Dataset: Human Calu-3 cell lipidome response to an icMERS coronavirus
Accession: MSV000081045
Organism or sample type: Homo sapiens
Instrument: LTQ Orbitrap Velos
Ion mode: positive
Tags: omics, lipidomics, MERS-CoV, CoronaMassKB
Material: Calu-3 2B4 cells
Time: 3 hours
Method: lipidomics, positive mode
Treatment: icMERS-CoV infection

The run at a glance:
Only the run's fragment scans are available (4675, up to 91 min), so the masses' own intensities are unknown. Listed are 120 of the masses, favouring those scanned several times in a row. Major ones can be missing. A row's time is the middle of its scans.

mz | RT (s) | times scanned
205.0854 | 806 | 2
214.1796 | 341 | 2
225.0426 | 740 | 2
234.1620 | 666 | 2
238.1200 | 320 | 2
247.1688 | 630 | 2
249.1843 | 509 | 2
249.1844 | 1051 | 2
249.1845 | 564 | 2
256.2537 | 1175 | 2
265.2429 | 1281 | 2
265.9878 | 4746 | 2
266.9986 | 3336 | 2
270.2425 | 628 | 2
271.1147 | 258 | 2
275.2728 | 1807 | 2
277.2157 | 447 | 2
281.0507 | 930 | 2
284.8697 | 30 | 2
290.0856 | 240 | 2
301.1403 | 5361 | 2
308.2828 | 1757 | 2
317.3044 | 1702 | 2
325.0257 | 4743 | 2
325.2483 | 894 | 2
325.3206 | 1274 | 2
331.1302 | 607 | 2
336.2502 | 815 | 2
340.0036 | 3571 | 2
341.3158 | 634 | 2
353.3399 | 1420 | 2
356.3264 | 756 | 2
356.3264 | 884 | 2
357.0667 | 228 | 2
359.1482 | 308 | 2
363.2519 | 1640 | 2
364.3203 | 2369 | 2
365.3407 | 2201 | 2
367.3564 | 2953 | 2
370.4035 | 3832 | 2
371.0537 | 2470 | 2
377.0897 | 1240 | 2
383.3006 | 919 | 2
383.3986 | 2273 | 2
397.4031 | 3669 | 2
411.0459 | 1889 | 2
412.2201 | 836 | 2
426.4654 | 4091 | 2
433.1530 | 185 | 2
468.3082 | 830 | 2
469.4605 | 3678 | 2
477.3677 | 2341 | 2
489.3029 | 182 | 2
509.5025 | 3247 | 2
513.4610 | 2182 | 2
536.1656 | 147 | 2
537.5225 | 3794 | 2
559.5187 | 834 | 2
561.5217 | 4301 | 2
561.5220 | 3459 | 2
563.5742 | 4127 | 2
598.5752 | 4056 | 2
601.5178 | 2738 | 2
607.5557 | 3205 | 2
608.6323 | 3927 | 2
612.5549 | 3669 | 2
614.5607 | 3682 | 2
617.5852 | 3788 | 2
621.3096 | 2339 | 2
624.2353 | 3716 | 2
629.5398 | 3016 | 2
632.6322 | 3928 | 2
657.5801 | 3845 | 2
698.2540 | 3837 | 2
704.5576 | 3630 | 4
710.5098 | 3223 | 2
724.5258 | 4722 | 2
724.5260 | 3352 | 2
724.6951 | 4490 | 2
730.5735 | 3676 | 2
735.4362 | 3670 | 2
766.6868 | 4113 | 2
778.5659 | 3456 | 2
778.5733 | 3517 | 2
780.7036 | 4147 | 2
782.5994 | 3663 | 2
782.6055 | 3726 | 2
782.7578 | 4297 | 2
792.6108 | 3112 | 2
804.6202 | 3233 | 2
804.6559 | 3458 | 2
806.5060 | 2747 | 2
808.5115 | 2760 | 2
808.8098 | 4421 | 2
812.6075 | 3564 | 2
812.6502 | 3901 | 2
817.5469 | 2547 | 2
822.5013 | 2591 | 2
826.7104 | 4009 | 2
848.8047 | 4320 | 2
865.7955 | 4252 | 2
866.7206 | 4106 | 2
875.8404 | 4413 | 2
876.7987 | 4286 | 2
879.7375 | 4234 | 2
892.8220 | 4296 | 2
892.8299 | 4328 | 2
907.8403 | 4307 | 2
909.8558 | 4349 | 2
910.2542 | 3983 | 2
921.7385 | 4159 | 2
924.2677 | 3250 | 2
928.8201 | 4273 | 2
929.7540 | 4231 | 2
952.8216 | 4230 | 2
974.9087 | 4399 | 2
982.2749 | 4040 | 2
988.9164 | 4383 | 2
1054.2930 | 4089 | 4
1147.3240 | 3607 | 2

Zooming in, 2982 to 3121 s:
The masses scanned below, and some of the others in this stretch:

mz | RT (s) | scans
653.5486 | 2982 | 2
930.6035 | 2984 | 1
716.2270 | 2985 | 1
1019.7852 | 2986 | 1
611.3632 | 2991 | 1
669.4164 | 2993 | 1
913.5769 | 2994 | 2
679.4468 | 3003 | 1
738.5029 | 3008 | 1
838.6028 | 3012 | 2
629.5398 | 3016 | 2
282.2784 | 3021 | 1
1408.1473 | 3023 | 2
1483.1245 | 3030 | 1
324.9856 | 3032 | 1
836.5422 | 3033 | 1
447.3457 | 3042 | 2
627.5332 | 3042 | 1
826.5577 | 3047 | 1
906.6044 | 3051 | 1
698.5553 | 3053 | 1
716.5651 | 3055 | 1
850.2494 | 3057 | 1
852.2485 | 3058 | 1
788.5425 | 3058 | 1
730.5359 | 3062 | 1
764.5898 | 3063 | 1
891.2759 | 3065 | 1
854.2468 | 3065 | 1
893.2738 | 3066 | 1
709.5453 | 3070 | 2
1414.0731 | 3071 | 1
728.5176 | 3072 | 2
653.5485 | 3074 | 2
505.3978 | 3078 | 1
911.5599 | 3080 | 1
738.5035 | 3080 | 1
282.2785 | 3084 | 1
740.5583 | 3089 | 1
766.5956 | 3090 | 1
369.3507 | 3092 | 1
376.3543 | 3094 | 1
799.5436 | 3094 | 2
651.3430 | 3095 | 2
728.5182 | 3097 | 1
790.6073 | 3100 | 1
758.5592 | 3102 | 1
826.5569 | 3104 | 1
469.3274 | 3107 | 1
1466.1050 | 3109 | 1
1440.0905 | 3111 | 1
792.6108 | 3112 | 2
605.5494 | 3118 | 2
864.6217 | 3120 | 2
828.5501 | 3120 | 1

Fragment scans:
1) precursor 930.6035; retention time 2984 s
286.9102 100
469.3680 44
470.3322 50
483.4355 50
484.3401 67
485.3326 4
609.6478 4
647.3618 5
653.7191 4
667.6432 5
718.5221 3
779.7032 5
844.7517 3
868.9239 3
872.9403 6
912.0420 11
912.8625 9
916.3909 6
Ion formula probably C49H89NO13P+. This scan alone may not settle the call.
Peak assignments: m/z 469.3680 C31H49O3+; m/z 470.3322 C22H48NO9+

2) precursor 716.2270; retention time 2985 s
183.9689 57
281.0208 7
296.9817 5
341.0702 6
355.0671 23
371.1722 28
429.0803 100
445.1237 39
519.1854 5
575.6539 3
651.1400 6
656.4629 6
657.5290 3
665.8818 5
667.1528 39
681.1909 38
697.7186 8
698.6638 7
Likely siloxane background ion. This scan alone may not settle the call.

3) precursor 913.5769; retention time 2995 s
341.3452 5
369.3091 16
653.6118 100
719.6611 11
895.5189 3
C49H86O13P+; most likely C49H85O13P as [M+H]+. No structure assigned. Likely class: Glycerophospholipids. This scan alone may not settle the call.

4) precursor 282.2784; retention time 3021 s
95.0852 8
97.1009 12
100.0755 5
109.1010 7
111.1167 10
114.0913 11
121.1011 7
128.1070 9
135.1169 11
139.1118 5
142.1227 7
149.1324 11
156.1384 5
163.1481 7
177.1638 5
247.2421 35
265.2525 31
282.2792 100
A weak lead: FA 18:1 amide, C18H35NO, [M+H]+.
Peak assignments: m/z 95.0852 C7H11+; m/z 97.1009 C7H13+; m/z 100.0755 C5H10NO+; m/z 109.1010 C8H13+; m/z 111.1167 C8H15+; m/z 114.0913 C6H12NO+; m/z 121.1011 C9H13+; m/z 128.1070 C7H14NO+; m/z 135.1169 C10H15+; m/z 139.1118 C9H15O+; m/z 142.1227 C8H16NO+; m/z 149.1324 C11H17+; m/z 156.1384 C9H18NO+; m/z 247.2421 C18H31+ (loss of H2O + NH3); m/z 265.2525 C18H33O+ (loss of NH3); m/z 282.2792 C18H36NO+ precursor

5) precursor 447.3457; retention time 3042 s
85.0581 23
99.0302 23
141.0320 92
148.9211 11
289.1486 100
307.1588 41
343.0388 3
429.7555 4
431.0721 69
Ion formula probably C28H47O4+. This scan alone may not settle the call. Some main peaks are unassigned, so the spectrum may be mixed.

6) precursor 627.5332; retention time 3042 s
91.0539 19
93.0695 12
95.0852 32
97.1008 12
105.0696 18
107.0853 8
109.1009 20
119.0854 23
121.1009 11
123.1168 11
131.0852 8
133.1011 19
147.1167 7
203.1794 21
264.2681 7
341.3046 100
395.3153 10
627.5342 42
Ion formula probably C41H71O4+.
Peak assignments: m/z 91.0539 C7H7+; m/z 93.0695 C7H9+; m/z 95.0852 C7H11+; m/z 97.1008 C7H13+; m/z 105.0696 C8H9+; m/z 107.0853 C8H11+; m/z 109.1009 C8H13+; m/z 119.0854 C9H11+; m/z 121.1009 C9H13+; m/z 123.1168 C9H15+; m/z 131.0852 C10H11+; m/z 133.1011 C10H13+; m/z 147.1167 C11H15+; m/z 203.1794 C15H23+; m/z 341.3046 C21H41O3+; m/z 395.3153 C24H43O4+; m/z 627.5342 C41H71O4+ precursor

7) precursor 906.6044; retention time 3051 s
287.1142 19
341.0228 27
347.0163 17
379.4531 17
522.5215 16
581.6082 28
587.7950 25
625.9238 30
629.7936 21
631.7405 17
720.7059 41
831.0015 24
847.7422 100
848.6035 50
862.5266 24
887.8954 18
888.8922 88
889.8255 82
Ion formula probably C47H89NO13P+. This ion alone may not settle the call. Some main peaks are unassigned, so the spectrum may be mixed.

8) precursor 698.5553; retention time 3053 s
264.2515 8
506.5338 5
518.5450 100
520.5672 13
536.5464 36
Likely inorganic or metal-containing ion.

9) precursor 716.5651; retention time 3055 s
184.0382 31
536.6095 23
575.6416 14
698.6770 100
Ion formula probably C40H78NO9+. This scan alone may not settle the call. Some main peaks are unassigned, so the spectrum may be mixed.

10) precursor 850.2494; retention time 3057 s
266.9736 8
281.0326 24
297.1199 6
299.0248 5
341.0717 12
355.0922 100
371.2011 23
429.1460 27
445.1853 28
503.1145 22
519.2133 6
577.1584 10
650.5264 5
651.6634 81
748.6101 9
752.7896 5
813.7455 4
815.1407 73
Likely siloxane background ion. This scan alone may not settle the call.

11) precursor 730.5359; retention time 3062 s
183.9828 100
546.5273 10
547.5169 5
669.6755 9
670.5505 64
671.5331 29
Ion formula probably C40H77NO8P+. This scan alone may not settle the call. Some main peaks are unassigned, so the spectrum may be mixed.

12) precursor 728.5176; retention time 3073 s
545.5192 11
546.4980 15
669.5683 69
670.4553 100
Ion formula probably C38H76NNaO8P+. Likely class: Glycerophospholipids.

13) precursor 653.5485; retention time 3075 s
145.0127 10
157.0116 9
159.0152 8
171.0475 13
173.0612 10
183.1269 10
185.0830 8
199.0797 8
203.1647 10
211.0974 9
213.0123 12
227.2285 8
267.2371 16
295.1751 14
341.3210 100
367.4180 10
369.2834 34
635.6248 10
Ion formula C43H73O4+; adduct and structure open. This scan alone may not settle the call.

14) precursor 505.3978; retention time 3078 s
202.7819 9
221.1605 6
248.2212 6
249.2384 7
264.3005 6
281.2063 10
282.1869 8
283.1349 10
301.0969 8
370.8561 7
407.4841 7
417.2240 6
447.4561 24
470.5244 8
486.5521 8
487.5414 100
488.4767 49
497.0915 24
Ion formula probably C30H53N2O4+. This scan alone may not settle the call. Some main peaks are unassigned, so the spectrum may be mixed.

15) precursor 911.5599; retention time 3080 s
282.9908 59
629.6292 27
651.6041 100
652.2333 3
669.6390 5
Probably PI 38:3, C47H85O13P, as [M+Na]+. This scan alone may not settle the call.

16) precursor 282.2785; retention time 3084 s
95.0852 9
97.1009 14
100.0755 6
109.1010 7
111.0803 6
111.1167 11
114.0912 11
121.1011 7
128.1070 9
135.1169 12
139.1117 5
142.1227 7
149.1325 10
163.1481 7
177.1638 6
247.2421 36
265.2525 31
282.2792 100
A weak lead: FA 18:1 amide, C18H35NO, [M+H]+.
Peak assignments: m/z 95.0852 C7H11+; m/z 97.1009 C7H13+; m/z 100.0755 C5H10NO+; m/z 109.1010 C8H13+; m/z 111.0803 C7H11O+; m/z 111.1167 C8H15+; m/z 114.0912 C6H12NO+; m/z 121.1011 C9H13+; m/z 128.1070 C7H14NO+; m/z 135.1169 C10H15+; m/z 139.1117 C9H15O+; m/z 142.1227 C8H16NO+; m/z 149.1325 C11H17+; m/z 247.2421 C18H31+ (loss of H2O + NH3); m/z 265.2525 C18H33O+ (loss of NH3); m/z 282.2792 C18H36NO+ precursor

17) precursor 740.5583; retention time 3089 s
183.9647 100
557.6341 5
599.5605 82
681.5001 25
A weak lead: PC 34:2, C42H80NO8P, [M+H-H2O]+.

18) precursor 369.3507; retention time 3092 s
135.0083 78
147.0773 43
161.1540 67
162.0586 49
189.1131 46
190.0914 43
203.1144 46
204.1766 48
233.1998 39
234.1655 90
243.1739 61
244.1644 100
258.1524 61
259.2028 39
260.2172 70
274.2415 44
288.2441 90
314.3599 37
Ion formula C27H45+; adduct and structure open. This scan alone may not settle the call. Some main peaks are unassigned, so the spectrum may be mixed.

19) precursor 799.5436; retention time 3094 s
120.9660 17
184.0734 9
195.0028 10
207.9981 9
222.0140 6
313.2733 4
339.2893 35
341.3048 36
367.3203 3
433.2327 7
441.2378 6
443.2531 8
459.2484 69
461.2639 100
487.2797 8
Ion formula probably C42H81NaO10P+.
Peak assignments: m/z 195.0028 C3H9NaO6P+; m/z 339.2893 C21H39O3+; m/z 341.3048 C21H41O3+; m/z 441.2378 C21H39NaO6P+; m/z 443.2531 C21H41NaO6P+

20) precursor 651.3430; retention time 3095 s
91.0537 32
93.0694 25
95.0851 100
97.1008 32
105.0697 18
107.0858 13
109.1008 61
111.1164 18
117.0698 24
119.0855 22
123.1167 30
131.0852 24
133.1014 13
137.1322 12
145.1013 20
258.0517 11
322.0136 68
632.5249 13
Low-mass fragments fit 145.1013 C11H13+, 137.1322 C10H17+, 133.1014 C10H13+, 131.0852 C10H11+, 123.1167 C9H15+, 119.0855 C9H11+, 117.0698 C9H9+, 111.1164 C8H15+, 109.1008 C8H13+, 107.0858 C8H11+, 105.0697 C8H9+, 97.1008 C7H13+, 95.0851 C7H11+, 93.0694 C7H9+, 91.0537 C7H7+. Often a marker: 91.0537 (benzyl or tropylium); isomers are possible.

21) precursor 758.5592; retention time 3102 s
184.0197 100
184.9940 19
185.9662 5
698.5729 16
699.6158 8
Ion formula probably C42H79NO8P+. The selected precursor is its M+2 isotope peak.

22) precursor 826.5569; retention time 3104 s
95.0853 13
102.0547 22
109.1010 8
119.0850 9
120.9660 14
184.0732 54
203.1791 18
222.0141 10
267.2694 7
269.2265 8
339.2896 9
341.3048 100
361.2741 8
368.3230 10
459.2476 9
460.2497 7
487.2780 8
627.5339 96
C45H81NO10P+; most likely C45H80NO10P as [M+H]+. No structure assigned.
Peak assignments: m/z 95.0853 C7H11+; m/z 102.0547 C4H8NO2+; m/z 109.1010 C8H13+; m/z 119.0850 C9H11+; m/z 184.0732 C5H15NO4P+; m/z 203.1791 C15H23+; m/z 269.2265 C20H29+; m/z 339.2896 C21H39O3+; m/z 341.3048 C21H41O3+; m/z 361.2741 C23H37O3+; m/z 627.5339 C41H71O4+
Structure candidates for C45H80NO10P [M+H]+, most likely first: CCCCCC=CCC=CCC=CCC=CCCCC(=O)OC(COC(=O)CCCCCCCCCCCCCCCCC)COP(=O)(O)OCCNCC(=O)O: 0.14; something else: 0.86

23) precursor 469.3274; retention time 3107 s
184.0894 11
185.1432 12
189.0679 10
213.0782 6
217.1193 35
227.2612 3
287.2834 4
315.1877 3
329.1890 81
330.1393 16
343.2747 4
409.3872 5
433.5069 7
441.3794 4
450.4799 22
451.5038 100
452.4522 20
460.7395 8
Ion formula probably C28H46NaO4+. This ion alone may not settle the call.

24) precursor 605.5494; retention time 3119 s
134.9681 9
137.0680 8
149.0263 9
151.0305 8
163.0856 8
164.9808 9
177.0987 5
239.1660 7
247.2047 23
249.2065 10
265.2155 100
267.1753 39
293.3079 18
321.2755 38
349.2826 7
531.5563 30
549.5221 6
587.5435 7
Ion formula probably C39H73O4+.
Peak assignments: m/z 247.2047 C17H27O+; m/z 249.2065 C13H29O4+; m/z 265.2155 C17H29O2+; m/z 549.5221 C36H69O3+ (loss of C3H4O)

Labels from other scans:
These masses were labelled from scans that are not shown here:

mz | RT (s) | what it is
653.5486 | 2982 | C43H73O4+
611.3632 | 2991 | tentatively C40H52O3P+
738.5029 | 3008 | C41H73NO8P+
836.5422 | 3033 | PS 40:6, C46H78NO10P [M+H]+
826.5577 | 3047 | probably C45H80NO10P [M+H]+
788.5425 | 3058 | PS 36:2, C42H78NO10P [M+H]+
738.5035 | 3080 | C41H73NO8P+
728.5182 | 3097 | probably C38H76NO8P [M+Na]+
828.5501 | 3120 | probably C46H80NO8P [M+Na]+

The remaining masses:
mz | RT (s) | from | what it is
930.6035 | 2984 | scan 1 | tentatively C49H89NO13P+
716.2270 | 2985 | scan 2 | probably a siloxane background ion
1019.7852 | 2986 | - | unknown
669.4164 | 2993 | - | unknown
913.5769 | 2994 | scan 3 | probably C49H85O13P [M+H]+
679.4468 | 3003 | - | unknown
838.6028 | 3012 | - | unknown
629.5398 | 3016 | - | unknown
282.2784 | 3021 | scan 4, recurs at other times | tentatively FA 18:1 amide, C18H35NO [M+H]+, usually a lab contaminant (perhaps background, or a peak's tail)
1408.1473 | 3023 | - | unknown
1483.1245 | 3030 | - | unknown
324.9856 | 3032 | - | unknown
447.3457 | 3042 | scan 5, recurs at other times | tentatively C28H47O4+ (the spectrum may be mixed) (perhaps background, or a peak's tail)
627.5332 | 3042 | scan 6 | tentatively C41H71O4+
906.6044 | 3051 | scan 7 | tentatively C47H89NO13P+ (the spectrum may be mixed)
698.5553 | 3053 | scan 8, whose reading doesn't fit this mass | unknown
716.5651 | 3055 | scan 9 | tentatively C40H78NO9+ (the spectrum may be mixed)
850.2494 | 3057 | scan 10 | probably a siloxane background ion
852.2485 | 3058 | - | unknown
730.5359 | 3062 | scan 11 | tentatively C40H77NO8P+ (the spectrum may be mixed)
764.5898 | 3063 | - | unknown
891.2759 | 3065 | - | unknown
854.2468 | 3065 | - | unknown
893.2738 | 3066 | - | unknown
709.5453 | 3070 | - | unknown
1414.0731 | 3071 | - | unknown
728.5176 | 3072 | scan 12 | tentatively C38H76NNaO8P+
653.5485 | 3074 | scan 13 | probably C43H73O4+
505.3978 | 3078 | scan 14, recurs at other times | tentatively C30H53N2O4+ (the spectrum may be mixed) (perhaps background, or a peak's tail)
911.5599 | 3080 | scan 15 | likely PI 38:3, C47H85O13P [M+Na]+
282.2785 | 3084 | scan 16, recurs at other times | tentatively FA 18:1 amide, C18H35NO [M+H]+, usually a lab contaminant (perhaps background, or a peak's tail)
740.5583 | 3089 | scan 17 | tentatively PC 34:2, C42H80NO8P [M+H-H2O]+
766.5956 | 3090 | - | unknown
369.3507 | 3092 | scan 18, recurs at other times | probably C27H45+ (the spectrum may be mixed) (perhaps background, or a peak's tail)
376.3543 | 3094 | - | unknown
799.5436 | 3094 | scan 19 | tentatively C42H81NaO10P+
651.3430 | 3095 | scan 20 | unknown
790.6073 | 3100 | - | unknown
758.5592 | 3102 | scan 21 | perhaps an isotope peak of C42H79NO8P+
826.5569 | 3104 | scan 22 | probably C45H80NO10P [M+H]+
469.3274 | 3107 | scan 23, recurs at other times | tentatively C28H46NaO4+ (perhaps background, or a peak's tail)
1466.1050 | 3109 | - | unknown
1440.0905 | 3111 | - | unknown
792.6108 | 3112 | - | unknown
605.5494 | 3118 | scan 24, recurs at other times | tentatively C39H73O4+ (perhaps background, or a peak's tail)
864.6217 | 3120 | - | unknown